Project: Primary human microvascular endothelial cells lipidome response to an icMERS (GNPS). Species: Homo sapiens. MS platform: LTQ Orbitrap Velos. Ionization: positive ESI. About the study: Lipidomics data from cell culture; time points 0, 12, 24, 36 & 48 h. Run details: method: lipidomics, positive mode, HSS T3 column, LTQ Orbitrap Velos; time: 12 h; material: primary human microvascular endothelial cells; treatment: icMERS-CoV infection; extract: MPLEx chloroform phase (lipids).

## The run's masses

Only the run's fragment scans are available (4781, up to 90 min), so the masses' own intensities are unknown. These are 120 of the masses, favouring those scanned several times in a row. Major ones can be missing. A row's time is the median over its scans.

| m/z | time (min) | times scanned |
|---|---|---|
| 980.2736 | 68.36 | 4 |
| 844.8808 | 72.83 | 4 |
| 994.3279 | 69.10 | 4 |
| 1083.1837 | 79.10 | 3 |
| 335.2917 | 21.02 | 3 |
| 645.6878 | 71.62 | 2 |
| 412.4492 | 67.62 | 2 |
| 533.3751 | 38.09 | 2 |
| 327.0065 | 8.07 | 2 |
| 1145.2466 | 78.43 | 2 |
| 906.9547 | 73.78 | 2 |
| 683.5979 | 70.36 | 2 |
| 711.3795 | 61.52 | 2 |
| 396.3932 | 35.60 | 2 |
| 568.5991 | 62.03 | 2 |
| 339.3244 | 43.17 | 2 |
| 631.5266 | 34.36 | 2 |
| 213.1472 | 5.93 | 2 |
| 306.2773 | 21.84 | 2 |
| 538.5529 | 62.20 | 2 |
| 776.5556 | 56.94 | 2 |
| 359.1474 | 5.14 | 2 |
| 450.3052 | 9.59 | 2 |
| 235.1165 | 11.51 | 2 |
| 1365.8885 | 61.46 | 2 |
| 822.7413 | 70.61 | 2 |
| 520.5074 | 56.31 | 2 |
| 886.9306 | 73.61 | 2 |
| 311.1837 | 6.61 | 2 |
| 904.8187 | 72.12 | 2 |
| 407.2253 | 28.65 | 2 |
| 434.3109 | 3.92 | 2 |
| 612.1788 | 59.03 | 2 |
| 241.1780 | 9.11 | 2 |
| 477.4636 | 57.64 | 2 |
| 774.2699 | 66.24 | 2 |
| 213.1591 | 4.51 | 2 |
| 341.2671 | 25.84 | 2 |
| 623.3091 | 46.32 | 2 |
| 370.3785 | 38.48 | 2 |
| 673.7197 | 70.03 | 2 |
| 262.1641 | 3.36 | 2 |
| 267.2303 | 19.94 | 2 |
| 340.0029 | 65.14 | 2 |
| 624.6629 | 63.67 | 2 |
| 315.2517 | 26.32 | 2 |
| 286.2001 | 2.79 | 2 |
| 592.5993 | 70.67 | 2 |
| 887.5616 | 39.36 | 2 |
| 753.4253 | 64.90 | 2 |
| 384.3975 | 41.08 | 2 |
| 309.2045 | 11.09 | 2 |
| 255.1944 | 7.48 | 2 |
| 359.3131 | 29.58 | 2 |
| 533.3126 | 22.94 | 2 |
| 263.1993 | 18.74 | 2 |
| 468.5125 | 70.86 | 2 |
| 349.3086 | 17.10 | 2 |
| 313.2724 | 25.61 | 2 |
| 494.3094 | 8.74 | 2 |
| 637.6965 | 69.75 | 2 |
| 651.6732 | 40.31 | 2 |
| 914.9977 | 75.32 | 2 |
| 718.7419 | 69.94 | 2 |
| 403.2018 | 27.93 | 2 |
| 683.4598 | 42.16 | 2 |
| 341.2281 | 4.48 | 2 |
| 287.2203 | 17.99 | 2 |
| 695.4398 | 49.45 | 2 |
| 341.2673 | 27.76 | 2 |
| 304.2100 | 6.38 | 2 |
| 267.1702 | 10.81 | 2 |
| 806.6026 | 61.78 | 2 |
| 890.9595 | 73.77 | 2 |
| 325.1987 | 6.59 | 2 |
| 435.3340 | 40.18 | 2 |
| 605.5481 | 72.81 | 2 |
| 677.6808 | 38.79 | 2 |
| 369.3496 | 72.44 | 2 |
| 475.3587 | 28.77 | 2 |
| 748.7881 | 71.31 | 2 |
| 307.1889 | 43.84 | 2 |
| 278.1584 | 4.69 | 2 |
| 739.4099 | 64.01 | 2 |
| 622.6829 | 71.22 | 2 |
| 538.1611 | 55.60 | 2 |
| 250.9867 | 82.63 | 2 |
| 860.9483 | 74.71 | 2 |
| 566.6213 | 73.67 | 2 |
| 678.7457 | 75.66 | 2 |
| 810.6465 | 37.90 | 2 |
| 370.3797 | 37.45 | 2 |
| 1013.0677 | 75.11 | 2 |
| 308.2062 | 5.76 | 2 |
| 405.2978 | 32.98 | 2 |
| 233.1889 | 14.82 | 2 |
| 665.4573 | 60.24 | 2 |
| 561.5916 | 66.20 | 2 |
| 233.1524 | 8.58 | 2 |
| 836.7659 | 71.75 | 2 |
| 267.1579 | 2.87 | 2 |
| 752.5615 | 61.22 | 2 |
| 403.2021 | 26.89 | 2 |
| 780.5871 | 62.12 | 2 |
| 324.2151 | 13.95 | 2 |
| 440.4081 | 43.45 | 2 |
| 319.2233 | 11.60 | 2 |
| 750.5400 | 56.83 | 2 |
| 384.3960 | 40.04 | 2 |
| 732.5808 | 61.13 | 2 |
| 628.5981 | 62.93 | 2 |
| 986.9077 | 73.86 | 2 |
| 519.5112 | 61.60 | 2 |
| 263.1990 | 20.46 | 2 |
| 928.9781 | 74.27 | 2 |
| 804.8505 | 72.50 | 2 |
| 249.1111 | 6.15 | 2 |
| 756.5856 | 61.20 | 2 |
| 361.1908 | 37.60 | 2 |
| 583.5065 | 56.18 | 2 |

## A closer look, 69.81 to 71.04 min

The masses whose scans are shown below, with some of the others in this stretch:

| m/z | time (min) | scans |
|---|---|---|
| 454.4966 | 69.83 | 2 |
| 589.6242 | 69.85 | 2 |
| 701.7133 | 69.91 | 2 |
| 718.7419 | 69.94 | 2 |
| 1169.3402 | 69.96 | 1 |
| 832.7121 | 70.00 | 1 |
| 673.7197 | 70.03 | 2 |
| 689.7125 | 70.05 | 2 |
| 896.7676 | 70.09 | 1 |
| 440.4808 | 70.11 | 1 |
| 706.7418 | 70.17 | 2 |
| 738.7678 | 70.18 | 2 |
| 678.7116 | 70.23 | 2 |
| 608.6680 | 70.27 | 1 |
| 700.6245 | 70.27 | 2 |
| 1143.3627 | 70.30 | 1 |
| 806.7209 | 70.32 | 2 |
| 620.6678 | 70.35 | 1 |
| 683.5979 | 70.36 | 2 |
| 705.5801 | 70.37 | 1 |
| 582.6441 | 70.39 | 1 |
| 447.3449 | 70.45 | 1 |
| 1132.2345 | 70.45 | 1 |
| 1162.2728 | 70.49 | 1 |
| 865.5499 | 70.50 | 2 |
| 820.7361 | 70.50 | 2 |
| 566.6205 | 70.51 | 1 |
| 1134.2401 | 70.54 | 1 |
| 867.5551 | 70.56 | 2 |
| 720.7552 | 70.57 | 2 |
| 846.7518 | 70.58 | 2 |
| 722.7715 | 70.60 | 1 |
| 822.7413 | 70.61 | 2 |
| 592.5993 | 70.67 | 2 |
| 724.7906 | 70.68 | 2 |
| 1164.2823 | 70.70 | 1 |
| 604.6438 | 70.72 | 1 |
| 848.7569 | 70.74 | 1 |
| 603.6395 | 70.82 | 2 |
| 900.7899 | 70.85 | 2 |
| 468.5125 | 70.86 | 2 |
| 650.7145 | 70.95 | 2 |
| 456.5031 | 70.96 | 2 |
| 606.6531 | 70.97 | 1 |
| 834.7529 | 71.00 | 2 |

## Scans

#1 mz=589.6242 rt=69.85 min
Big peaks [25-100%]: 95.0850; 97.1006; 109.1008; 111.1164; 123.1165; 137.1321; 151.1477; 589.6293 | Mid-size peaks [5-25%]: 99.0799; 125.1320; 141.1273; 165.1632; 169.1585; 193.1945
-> Fragment formulas: 151.1477 C11H19+, 137.1321 C10H17+, 123.1165 C9H15+, 109.1008 C8H13+, 97.1006 C7H13+, 95.0850 C7H11+. Ion formula probably C41H81O+. Estimated probability 0.52.

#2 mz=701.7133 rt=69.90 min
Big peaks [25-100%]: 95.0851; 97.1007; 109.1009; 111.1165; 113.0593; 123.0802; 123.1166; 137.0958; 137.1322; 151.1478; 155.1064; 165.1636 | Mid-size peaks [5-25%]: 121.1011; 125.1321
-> Ion formula probably C48H93O2+. A better scan would help confirm this. Estimated probability 0.80.
Ranked candidates for C48H92O2 [M+H]+: triacontyl (9Z,12Z)-octadeca-9,12-dienoate, CCCCCC=CCC=CCCCCCCCC(=O)OCCCCCCCCCCCCCCCCCCCCCCCCCCCCCC: 6% | [(9Z,12Z)-octadeca-9,12-dienyl] triacontanoate, CCCCCC=CCC=CCCCCCCCCOC(=O)CCCCCCCCCCCCCCCCCCCCCCCCCCCCC: 5% | [(Z)-triacont-21-enyl] (Z)-octadec-9-enoate, CCCCCCCCC=CCCCCCCCCCCCCCCCCCCCCOC(=O)CCCCCCCC=CCCCCCCCC: 3% | something else: 86%

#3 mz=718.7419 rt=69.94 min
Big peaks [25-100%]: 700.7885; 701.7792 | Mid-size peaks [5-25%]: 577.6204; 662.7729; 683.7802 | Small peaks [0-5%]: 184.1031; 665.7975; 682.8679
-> Ion formula probably C48H96NO2+. A better scan would help confirm this. Much of the strong signal is not assigned to this ion.

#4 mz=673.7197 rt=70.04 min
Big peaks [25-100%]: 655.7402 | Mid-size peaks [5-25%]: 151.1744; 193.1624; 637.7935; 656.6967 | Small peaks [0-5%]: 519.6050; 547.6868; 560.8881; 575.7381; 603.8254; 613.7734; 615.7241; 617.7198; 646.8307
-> Likely inorganic or metal-containing ion. Estimated probability 0.65.

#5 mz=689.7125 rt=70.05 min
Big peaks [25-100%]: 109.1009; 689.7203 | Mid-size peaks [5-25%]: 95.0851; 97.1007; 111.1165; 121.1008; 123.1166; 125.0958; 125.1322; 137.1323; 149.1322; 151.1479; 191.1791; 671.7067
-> Ranked ion formulas (unconfirmed): C47H93O2+, score 0.88. Top candidate: [M+H]+ of C47H92O2. Under C47H93O2+: fragments: 671.7067 C47H91O+, 151.1479 C11H19+, 149.1322 C11H17+, 123.1166 C9H15+, 109.1009 C8H13+, 97.1007 C7H13+. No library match.

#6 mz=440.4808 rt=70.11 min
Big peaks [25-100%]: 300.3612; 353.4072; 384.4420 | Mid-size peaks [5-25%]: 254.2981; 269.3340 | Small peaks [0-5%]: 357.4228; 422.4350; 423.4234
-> Ion formula C29H62NO+; adduct and structure open. A better scan would help confirm this.

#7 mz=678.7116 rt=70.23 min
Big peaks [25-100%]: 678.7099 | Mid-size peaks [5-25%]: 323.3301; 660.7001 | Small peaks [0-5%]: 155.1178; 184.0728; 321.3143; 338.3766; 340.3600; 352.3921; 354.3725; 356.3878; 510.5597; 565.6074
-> Precursor loses H2O to 660.7001. Fragments: 660.7001 C45H90NO+, 510.5597 C34H72NO+, 356.3878 C23H50NO+, 354.3725 C23H48NO+, 338.3766 C23H48N+, 323.3301 C22H43O+. Ion formula probably C45H92NO2+. Estimated probability 0.79.

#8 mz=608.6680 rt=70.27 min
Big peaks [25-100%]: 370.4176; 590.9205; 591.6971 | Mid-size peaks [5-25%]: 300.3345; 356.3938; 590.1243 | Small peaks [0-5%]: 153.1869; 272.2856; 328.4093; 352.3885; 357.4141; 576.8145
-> Ion formula probably C41H86NO+. A better scan would help confirm this.

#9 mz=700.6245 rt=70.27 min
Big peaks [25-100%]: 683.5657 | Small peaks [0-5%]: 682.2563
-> Ion formula probably C42H86NO4S+. A better scan would help confirm this. Much of the strong signal is not assigned to this ion.

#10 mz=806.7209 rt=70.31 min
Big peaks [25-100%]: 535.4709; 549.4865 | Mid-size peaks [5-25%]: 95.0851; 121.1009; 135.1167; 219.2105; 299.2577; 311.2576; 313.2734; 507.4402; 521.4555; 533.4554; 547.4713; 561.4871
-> [M+NH4]+ of TG 47:2, C50H92O6 (rule-based lipid annotation).

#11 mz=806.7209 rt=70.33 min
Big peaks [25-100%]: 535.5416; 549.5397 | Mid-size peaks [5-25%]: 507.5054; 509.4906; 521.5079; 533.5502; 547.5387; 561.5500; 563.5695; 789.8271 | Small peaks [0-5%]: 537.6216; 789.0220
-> C50H96NO6+; most likely C50H92O6 as [M+NH4]+. No structure assigned. Estimated probability 0.91. Class: Glycerolipids. A better scan would help confirm this.

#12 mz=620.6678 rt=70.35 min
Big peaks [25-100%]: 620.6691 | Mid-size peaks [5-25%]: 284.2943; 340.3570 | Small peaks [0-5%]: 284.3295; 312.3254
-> Ion formula probably C42H86NO+. Estimated probability 0.67.

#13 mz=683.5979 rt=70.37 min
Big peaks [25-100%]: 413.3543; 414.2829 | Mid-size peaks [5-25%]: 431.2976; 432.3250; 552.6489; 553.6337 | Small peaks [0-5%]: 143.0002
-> Ion formula probably C42H83O4S+. A better scan would help confirm this.

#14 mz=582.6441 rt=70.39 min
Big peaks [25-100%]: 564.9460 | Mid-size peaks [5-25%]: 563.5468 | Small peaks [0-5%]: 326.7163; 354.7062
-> Likely inorganic or metal-containing ion. Estimated probability 0.65.

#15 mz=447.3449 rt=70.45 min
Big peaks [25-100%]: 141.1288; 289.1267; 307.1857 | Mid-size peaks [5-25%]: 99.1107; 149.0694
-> Ion formula probably C28H47O4+. A better scan would help confirm this. Much of the strong signal is not assigned to this ion.

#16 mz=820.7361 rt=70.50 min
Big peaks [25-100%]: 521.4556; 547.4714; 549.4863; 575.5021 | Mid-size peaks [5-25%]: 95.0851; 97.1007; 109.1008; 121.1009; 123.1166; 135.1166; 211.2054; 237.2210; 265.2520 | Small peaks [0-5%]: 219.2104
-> Level 3: TG 48:2 | C51H94O6 | [M+NH4]+.

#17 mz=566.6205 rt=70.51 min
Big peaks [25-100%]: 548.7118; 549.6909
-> Likely inorganic or metal-containing ion. Estimated probability 0.80.

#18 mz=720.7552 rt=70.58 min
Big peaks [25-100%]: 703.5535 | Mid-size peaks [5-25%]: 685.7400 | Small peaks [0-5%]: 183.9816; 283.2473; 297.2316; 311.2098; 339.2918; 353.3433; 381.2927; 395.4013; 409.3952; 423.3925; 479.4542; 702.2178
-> Ion formula probably C48H98NO2+. A better scan would help confirm this. Much of the strong signal is not assigned to this ion.

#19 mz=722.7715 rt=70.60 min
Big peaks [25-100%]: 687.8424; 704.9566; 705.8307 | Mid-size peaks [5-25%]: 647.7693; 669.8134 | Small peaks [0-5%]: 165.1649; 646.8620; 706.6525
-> Ion formula probably C48H100NO2+. Much of the strong signal is not assigned to this ion.

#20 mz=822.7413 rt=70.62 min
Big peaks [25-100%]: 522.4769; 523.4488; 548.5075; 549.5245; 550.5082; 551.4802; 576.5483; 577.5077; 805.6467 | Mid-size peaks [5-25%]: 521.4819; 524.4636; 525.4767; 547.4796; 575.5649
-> Ion formula probably C51H98NO6+. What was isolated is the M+2 isotope of that ion.

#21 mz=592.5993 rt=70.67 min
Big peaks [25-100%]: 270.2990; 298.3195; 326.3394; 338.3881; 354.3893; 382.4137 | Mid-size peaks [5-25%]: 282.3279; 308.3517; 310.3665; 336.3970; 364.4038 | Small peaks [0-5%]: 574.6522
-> Ion formula probably C39H78NO2+. A better scan would help confirm this.

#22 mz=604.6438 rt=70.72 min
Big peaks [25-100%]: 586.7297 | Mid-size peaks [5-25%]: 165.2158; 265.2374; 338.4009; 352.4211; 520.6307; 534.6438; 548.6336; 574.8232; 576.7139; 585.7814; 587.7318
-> Likely inorganic or metal-containing ion. Estimated probability 0.65.

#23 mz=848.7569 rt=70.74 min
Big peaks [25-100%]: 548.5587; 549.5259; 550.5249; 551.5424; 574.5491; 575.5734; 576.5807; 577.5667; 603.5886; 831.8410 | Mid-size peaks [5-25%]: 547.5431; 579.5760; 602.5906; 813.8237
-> Ion formula probably C53H100NO6+. What was isolated is the M+2 isotope of that ion.

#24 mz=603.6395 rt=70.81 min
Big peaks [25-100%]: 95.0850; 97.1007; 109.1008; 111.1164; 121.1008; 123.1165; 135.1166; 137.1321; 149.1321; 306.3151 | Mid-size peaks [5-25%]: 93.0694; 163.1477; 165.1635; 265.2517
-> By mass alone: 123.1165 C9H15+, 121.1008 C9H13+, 109.1008 C8H13+, 97.1007 C7H13+, 95.0850 C7H11+. Ranked ion formulas (unconfirmed): C42H83O+, score 0.43. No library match.

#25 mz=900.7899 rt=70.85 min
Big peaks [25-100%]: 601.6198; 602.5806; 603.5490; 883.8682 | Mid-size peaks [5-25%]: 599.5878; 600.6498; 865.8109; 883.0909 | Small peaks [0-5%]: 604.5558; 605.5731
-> Ion formula probably C57H104NO6+. What was isolated is the M+2 isotope of that ion.

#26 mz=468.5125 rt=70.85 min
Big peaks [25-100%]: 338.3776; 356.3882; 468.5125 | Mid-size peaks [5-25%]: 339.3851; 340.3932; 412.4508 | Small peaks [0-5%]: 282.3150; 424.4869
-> Ion formula C31H66NO+; adduct and structure open. Estimated probability 0.97.

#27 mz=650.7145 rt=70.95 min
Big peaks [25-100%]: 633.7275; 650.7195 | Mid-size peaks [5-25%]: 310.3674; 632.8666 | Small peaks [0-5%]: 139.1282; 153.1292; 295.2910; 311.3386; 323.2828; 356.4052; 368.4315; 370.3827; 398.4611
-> Likely inorganic or metal-containing ion. Estimated probability 0.80.

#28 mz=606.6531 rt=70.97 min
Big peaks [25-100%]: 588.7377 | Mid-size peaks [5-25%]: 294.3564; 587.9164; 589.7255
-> Likely inorganic or metal-containing ion. A better scan would help confirm this. Estimated probability 0.78.

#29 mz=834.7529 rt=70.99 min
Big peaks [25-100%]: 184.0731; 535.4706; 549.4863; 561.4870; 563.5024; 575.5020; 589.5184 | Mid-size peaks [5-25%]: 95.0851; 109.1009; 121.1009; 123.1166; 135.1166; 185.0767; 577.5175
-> Assigned product ions: 589.5184 C38H69O4+, 575.5020 C37H67O4+, 563.5024 C36H67O4+, 561.4870 C36H65O4+, 549.4863 C35H65O4+, 535.4706 C34H63O4+. triacylglycerol; TG 49:2; C52H96O6; [M+NH4]+.

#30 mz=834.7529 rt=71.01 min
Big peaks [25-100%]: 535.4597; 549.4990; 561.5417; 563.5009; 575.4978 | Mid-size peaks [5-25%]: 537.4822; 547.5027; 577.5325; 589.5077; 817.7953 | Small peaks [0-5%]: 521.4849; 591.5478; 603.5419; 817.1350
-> Ion formula C52H100NO6+; adduct and structure open. Estimated probability 1.00. Class: Glycerolipids.

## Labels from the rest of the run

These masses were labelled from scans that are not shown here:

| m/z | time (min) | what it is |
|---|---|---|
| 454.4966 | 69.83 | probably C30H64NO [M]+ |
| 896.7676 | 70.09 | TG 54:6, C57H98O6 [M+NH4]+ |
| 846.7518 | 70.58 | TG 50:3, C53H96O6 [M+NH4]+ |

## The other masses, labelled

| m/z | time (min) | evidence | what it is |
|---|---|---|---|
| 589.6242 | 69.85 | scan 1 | tentatively C41H81O+ |
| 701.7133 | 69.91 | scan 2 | tentatively C48H93O2+ |
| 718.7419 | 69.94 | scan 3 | tentatively C48H96NO2+ (the spectrum may be mixed) |
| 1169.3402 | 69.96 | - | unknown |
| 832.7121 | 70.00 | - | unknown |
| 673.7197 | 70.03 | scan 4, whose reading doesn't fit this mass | unknown |
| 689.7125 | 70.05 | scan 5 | unknown |
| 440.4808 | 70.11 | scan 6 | probably C29H62NO+ |
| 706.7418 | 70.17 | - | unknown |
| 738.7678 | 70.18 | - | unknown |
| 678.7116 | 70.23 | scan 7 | tentatively C45H92NO2+ |
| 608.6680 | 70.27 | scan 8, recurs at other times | tentatively C41H86NO+ (perhaps background, or a peak's tail) |
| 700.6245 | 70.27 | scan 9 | tentatively C42H86NO4S+ (the spectrum may be mixed) |
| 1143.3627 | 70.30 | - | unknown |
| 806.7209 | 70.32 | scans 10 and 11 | TG 47:2, C50H92O6 [M+NH4]+ |
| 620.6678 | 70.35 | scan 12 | tentatively C42H86NO+ |
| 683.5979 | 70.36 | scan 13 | tentatively C42H83O4S+ |
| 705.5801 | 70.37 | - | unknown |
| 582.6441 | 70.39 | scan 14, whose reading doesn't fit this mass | unknown |
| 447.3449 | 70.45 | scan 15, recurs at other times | tentatively C28H47O4+ (the spectrum may be mixed) (perhaps background, or a peak's tail) |
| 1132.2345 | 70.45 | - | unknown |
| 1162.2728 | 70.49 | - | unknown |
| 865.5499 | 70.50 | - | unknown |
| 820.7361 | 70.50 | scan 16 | TG 48:2, C51H94O6 [M+NH4]+ |
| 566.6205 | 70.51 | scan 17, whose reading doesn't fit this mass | unknown |
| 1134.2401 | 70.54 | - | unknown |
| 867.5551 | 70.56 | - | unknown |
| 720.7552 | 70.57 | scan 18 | tentatively C48H98NO2+ (the spectrum may be mixed) |
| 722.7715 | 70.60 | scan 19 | tentatively C48H100NO2+ (the spectrum may be mixed) |
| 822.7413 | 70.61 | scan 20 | perhaps an isotope peak of C51H98NO6+ |
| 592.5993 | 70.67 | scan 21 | tentatively C39H78NO2+ |
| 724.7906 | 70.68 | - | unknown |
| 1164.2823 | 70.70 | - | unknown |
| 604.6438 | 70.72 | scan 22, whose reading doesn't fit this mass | unknown |
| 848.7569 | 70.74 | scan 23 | perhaps an isotope peak of C53H100NO6+ |
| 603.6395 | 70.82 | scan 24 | unknown |
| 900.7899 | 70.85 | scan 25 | perhaps an isotope peak of C57H104NO6+ |
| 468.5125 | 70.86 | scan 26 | C31H66NO+ |
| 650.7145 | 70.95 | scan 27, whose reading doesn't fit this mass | unknown |
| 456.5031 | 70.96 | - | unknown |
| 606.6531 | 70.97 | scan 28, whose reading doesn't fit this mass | unknown |
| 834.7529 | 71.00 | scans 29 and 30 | TG 49:2, C52H96O6 [M+NH4]+ |